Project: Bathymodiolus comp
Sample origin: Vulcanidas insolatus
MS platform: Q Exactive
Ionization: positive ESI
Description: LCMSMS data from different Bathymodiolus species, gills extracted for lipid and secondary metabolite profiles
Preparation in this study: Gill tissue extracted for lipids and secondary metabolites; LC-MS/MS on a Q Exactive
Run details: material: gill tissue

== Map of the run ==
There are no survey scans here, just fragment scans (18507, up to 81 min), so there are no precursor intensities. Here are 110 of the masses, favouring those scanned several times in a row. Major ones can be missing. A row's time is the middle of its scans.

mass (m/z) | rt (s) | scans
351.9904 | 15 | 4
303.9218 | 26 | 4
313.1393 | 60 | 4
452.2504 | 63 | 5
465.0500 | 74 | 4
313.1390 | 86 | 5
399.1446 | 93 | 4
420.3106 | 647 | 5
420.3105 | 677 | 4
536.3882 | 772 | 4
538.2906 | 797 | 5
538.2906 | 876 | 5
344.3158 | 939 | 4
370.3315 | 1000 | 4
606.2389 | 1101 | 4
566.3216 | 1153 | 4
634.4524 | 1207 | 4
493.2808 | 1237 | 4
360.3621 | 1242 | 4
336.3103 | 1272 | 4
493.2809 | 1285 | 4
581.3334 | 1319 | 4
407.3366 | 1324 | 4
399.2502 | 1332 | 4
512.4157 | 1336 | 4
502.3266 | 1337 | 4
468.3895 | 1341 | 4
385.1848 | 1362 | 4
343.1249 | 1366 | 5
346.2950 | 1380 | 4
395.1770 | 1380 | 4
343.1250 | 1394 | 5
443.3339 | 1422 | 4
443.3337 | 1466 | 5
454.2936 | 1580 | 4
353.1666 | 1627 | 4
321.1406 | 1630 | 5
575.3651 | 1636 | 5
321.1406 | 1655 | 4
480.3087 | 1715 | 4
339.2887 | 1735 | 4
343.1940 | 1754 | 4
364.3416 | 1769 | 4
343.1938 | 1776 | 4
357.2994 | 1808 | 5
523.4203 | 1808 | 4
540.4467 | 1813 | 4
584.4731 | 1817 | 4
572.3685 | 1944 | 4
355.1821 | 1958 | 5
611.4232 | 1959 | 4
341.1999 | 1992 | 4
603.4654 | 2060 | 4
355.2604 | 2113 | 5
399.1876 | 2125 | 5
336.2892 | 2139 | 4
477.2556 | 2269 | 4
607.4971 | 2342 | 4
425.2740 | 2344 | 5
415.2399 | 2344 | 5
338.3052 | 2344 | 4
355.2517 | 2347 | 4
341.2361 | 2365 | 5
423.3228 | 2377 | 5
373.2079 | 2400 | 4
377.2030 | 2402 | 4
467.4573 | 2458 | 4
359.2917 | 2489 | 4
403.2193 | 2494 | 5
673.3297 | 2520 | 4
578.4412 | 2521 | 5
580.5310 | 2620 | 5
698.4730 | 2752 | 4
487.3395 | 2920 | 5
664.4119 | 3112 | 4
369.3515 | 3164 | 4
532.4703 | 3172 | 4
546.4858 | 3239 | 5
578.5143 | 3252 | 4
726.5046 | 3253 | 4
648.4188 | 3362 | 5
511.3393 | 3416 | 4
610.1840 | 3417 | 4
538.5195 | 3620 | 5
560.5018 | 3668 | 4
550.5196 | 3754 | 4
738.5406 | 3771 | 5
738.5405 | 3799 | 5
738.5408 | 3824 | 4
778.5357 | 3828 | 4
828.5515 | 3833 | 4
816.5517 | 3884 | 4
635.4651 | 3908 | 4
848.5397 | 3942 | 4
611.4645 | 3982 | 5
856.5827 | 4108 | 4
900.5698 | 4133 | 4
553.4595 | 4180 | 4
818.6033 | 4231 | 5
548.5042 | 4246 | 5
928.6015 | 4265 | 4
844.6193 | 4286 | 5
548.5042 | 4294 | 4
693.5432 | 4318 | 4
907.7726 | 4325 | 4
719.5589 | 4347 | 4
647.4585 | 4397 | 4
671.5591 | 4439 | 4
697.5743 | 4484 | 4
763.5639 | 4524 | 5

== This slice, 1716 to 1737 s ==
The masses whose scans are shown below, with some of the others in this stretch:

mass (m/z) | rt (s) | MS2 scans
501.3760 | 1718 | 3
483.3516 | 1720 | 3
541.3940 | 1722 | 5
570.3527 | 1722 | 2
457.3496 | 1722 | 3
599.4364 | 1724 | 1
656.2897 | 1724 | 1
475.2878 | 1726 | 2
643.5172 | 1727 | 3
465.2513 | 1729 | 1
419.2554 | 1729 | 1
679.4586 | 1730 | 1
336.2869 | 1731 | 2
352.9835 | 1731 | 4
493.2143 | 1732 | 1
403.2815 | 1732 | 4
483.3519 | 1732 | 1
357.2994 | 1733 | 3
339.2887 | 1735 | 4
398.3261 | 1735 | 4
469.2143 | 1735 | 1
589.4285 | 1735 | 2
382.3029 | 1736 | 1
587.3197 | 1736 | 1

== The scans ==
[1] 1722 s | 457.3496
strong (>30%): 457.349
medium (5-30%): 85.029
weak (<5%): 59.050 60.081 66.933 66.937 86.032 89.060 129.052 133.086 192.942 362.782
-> By mass alone: 89.060 C4H9O2+, 85.029 C4H5O2+, 60.081 C3H10N+, 59.050 C3H7O+. Often a marker: 85.029 (the acylcarnitine marker); isomers are possible.

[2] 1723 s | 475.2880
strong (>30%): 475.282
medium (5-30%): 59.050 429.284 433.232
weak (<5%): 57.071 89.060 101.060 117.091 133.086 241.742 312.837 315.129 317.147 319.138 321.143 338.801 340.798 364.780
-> Neutral losses: CH2O2 to 429.284. By mass alone: 117.091 C6H13O2+, 101.060 C5H9O2+, 89.060 C4H9O2+, 59.050 C3H7O+. Often a marker: 89.060 (polyethylene glycol unit); isomers are possible.

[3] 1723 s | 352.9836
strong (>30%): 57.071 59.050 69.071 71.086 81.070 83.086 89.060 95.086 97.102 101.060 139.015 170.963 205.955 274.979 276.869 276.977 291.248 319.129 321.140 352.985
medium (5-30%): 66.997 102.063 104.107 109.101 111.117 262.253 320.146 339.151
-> By mass alone: 111.117 C8H15+, 109.101 C8H13+, 104.107 C5H14NO+, 101.060 C5H9O2+, 97.102 C7H13+, 95.086 C7H11+, 89.060 C4H9O2+, 83.086 C6H11+, 81.070 C6H9+, 71.086 C5H11+, 69.071 C5H9+, 59.050 C3H7O+. Often a marker: 104.107 (choline), 89.060 (polyethylene glycol unit); isomers are possible.

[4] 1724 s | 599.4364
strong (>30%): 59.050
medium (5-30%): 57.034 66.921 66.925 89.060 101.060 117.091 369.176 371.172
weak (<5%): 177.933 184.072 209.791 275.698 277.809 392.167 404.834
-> [M+H]+ of C30H62O11; a weak lead is CC(O)COC(C)COC(C)COC(C)COC(C)COCC(C)OCC(C)OCC(C)OCC(C)OCC(C)O or something close to it. Confidence 0.51. Class: Organooxygen compounds. A better scan would help confirm this.
Peak assignments:
  117.091 = C6H13O2+
  101.060 = C5H9O2+
  89.060 = C4H9O2+
  59.050 = C3H7O+
  57.034 = C3H5O+

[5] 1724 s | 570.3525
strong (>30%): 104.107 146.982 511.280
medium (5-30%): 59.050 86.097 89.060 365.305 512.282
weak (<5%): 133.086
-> Tentatively the lipid LPC 20:2 (C28H54NO7P, [M+Na]+). Confidence 0.54.
Peak assignments:
  511.280 = C25H45NaO7P+ (loss of C3H9N)
  365.305 = C23H41O3+
  146.982 = C2H5NaO4P+
  104.107 = C5H14NO+
  86.097 = C5H12N+
  59.050 = C3H7O+

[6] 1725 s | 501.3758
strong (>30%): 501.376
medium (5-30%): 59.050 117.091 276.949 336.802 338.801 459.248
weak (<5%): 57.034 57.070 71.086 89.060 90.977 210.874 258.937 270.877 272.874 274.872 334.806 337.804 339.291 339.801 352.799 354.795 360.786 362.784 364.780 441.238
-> Tentative composition C26H54NaO7+. This ion alone may not settle the call.

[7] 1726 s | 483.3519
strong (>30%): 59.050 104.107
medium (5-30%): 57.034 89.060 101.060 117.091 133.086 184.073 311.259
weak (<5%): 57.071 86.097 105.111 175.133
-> [M+H]+ of C24H50O9; a weak lead is CC(O)COC(C)COC(C)COC(C)COCC(C)OCC(C)OCC(C)OCC(C)O or something close to it. Confidence 0.50. Class: Organooxygen compounds.
Peak assignments:
  133.086 = C6H13O3+
  117.091 = C6H13O2+
  101.060 = C5H9O2+
  89.060 = C4H9O2+
  59.050 = C3H7O+
  57.071 = C4H9+
  57.034 = C3H5O+

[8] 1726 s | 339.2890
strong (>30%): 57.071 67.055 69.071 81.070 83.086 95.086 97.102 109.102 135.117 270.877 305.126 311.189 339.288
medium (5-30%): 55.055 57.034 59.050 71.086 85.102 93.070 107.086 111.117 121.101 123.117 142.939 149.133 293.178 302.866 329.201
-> By mass alone: 149.133 C11H17+, 135.117 C10H15+, 123.117 C9H15+, 121.101 C9H13+, 111.117 C8H15+, 109.102 C8H13+, 107.086 C8H11+, 97.102 C7H13+, 95.086 C7H11+, 93.070 C7H9+, 85.102 C6H13+, 83.086 C6H11+, 81.070 C6H9+, 71.086 C5H11+, 69.071 C5H9+, 67.055 C5H7+.

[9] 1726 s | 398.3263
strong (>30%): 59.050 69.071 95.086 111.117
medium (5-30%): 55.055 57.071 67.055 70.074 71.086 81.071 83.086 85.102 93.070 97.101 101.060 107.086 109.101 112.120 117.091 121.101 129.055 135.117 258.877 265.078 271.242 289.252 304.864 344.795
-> Tentatively the lipid MG 20:3 (C23H40O4, [M+NH4]+). Confidence 0.66.
Peak assignments:
  135.117 = C10H15+
  129.055 = C6H9O3+
  121.101 = C9H13+
  117.091 = C6H13O2+
  111.117 = C8H15+
  109.101 = C8H13+
  107.086 = C8H11+
  101.060 = C5H9O2+
  97.101 = C7H13+
  95.086 = C7H11+
  93.070 = C7H9+
  85.102 = C6H13+
  83.086 = C6H11+
  81.071 = C6H9+
  71.086 = C5H11+
  69.071 = C5H9+
  67.055 = C5H7+
  59.050 = C3H7O+
  57.071 = C4H9+
  55.055 = C4H7+

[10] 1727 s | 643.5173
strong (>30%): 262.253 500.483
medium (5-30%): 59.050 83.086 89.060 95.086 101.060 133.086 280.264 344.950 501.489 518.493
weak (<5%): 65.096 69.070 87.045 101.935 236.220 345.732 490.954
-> [M+H]+ of C36H71N2O5P; a weak lead is CCCCCCCCCC=CCCC=CC(O)C(COP(=O)(O)CCN)NC(=O)CCCCCCCCCCCCCCC or something close to it. Confidence 0.52. Class: Sphingolipids.
Peak assignments:
  518.493 = C34H64NO2+
  500.483 = C34H62NO+
  280.264 = C18H34NO+
  101.060 = C5H9O2+
  95.086 = C7H11+
  87.045 = C4H7O2+
  83.086 = C6H11+
  59.050 = C3H7O+
Chance of each structure for C36H71N2O5P [M+H]+:
  CCCCCCCCCC=CCCC=CC(O)C(COP(=O)(O)CCN)NC(=O)CCCCCCCCCCCCCCC: 37%
  something else: 63%

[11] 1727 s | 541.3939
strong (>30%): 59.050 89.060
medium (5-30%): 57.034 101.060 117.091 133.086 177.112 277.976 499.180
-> [M+H]+ of C27H56O10; best candidate, uncertain: PPG (9), CC(O)COC(C)COC(C)COC(C)COC(C)COC(C)COC(C)COC(C)COC(C)CO. Confidence 0.50. Class: Organooxygen compounds.
Peak assignments:
  177.112 = C8H17O4+
  133.086 = C6H13O3+
  117.091 = C6H13O2+
  101.060 = C5H9O2+
  89.060 = C4H9O2+
  59.050 = C3H7O+
  57.034 = C3H5O+
Chance of each structure for C27H56O10 [M+H]+:
  PPG (9), CC(O)COC(C)COC(C)COC(C)COC(C)COC(C)COC(C)COC(C)COC(C)CO: 50%
  something else: 50%

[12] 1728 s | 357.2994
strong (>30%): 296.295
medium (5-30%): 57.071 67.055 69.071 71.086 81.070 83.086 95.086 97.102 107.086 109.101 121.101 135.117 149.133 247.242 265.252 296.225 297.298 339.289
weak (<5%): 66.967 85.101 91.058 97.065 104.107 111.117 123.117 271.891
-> Ion formula C21H41O4+; adduct and structure open.

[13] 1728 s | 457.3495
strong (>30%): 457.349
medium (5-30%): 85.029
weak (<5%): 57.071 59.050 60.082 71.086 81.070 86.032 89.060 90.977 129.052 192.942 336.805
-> By mass alone: 89.060 C4H9O2+, 85.029 C4H5O2+, 81.070 C6H9+, 71.086 C5H11+, 60.082 C3H10N+. Often a marker: 85.029 (the acylcarnitine marker); isomers are possible.

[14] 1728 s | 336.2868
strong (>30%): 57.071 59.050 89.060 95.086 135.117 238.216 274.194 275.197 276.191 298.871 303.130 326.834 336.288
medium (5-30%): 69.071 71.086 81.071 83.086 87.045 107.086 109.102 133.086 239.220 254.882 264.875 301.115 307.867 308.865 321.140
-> By mass alone: 135.117 C10H15+, 133.086 C6H13O3+, 109.102 C8H13+, 107.086 C8H11+, 95.086 C7H11+, 89.060 C4H9O2+, 87.045 C4H7O2+, 83.086 C6H11+, 81.071 C6H9+, 71.086 C5H11+, 69.071 C5H9+. Often a marker: 133.086 (polyethylene glycol unit), 89.060 (polyethylene glycol unit); isomers are possible.

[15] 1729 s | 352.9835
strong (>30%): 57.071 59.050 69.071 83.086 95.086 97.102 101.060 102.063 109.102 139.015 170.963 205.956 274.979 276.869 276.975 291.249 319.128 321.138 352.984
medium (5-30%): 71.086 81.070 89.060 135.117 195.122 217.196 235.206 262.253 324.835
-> By mass alone: 135.117 C10H15+, 109.102 C8H13+, 101.060 C5H9O2+, 97.102 C7H13+, 95.086 C7H11+, 89.060 C4H9O2+, 83.086 C6H11+, 81.070 C6H9+, 71.086 C5H11+, 59.050 C3H7O+. Often a marker: 89.060 (polyethylene glycol unit); isomers are possible.

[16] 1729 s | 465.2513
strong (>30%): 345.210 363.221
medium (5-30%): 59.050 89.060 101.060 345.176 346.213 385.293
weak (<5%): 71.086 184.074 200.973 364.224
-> By mass alone: 101.060 C5H9O2+, 89.060 C4H9O2+, 59.050 C3H7O+.

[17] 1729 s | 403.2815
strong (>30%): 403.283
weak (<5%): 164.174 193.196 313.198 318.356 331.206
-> Ion formula C23H40NaO4+; adduct and structure open. This ion alone may not settle the call.

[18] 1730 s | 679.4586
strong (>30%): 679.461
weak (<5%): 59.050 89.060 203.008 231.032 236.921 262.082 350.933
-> [M+Na]+ of C33H68O12; best candidate, uncertain: PPG (11), CC(O)COC(C)COC(C)COC(C)COC(C)COC(C)COC(C)COC(C)COC(C)COC(C)COC(C)CO. This ion alone may not settle the call. Confidence 0.69.
Peak assignments:
  679.461 = C33H68NaO12+ (precursor)
  89.060 = C4H9O2+
  59.050 = C3H7O+

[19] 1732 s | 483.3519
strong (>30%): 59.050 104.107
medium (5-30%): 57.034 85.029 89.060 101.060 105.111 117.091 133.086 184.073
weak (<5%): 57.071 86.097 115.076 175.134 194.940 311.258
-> [M+H]+ of C24H50O9; a weak lead is CC(O)COC(C)COC(C)COC(C)COCC(C)OCC(C)OCC(C)OCC(C)O or something close to it. Confidence 0.50. Class: Organooxygen compounds.
Peak assignments:
  133.086 = C6H13O3+
  117.091 = C6H13O2+
  115.076 = C6H11O2+
  101.060 = C5H9O2+
  89.060 = C4H9O2+
  85.029 = C4H5O2+
  59.050 = C3H7O+
  57.034 = C3H5O+

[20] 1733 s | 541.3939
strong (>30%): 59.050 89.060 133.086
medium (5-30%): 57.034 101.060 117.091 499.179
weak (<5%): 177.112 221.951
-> [M+H]+ of C27H56O10; best candidate, uncertain: PPG (9), CC(O)COC(C)COC(C)COC(C)COC(C)COC(C)COC(C)COC(C)COC(C)CO. Confidence 0.50. Class: Organooxygen compounds.
Peak assignments:
  133.086 = C6H13O3+
  117.091 = C6H13O2+
  101.060 = C5H9O2+
  89.060 = C4H9O2+
  59.050 = C3H7O+
  57.034 = C3H5O+
Chance of each structure for C27H56O10 [M+H]+:
  PPG (9), CC(O)COC(C)COC(C)COC(C)COC(C)COC(C)COC(C)COC(C)COC(C)CO: 50%
  something else: 50%

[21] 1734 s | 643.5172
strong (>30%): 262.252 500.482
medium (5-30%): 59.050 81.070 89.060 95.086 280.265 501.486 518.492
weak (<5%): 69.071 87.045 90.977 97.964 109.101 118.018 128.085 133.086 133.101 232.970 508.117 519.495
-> Ion formula C36H72N2O5P+; adduct and structure open.

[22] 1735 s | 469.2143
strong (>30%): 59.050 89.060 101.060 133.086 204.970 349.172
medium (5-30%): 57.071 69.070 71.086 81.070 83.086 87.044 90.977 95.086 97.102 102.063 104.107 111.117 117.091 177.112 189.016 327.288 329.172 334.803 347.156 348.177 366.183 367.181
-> By mass alone: 133.086 C6H13O3+, 117.091 C6H13O2+, 111.117 C8H15+, 104.107 C5H14NO+, 101.060 C5H9O2+, 97.102 C7H13+, 95.086 C7H11+, 89.060 C4H9O2+, 87.044 C4H7O2+, 83.086 C6H11+, 81.070 C6H9+, 71.086 C5H11+, 69.070 C5H9+, 57.071 C4H9+. Often a marker: 133.086 (polyethylene glycol unit), 89.060 (polyethylene glycol unit); isomers are possible.

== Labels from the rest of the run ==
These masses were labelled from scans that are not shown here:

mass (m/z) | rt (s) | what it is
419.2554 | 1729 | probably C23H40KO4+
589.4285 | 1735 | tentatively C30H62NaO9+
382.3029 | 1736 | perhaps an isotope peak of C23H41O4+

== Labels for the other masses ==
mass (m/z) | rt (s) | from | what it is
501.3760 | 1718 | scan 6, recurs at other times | tentatively C26H54NaO7+ (perhaps background, or a peak's tail)
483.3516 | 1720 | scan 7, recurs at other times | tentatively CC(O)COC(C)COC(C)COC(C)COCC(C)OCC(C)OCC(C)OCC(C)O or an isomer, C24H50O9 [M+H]+ (perhaps background, or a peak's tail)
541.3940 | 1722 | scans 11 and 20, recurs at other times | tentatively PPG (9), C27H56O10 [M+H]+, usually a lab contaminant (perhaps background, or a peak's tail)
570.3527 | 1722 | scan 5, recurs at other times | tentatively LPC 20:2, C28H54NO7P [M+Na]+ (perhaps background, or a peak's tail)
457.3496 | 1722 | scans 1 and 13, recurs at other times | unlabelled (perhaps background, or a peak's tail)
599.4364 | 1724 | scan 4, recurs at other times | tentatively CC(O)COC(C)COC(C)COC(C)COC(C)COCC(C)OCC(C)OCC(C)OCC(C)OCC(C)O or an isomer, C30H62O11 [M+H]+, usually a lab contaminant (perhaps background, or a peak's tail)
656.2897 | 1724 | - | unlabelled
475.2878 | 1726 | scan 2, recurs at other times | unlabelled (perhaps background, or a peak's tail)
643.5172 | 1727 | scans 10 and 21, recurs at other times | tentatively CCCCCCCCCC=CCCC=CC(O)C(COP(=O)(O)CCN)NC(=O)CCCCCCCCCCCCCCC or an isomer, C36H71N2O5P [M+H]+ (perhaps background, or a peak's tail)
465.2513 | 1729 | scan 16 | unlabelled
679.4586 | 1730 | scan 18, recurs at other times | tentatively PPG (11), C33H68O12 [M+Na]+, usually a lab contaminant (perhaps background, or a peak's tail)
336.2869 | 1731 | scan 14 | unlabelled
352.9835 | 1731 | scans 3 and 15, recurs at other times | unlabelled (perhaps background, or a peak's tail)
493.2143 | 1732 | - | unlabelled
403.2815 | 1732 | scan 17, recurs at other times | probably C23H40NaO4+ (perhaps background, or a peak's tail)
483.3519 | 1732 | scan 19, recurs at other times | tentatively CC(O)COC(C)COC(C)COC(C)COCC(C)OCC(C)OCC(C)OCC(C)O or an isomer, C24H50O9 [M+H]+ (perhaps background, or a peak's tail)
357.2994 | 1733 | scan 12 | probably C21H41O4+
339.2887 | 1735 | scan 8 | unlabelled
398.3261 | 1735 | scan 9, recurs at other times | tentatively MG 20:3, C23H40O4 [M+NH4]+ (perhaps background, or a peak's tail)
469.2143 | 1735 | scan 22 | unlabelled
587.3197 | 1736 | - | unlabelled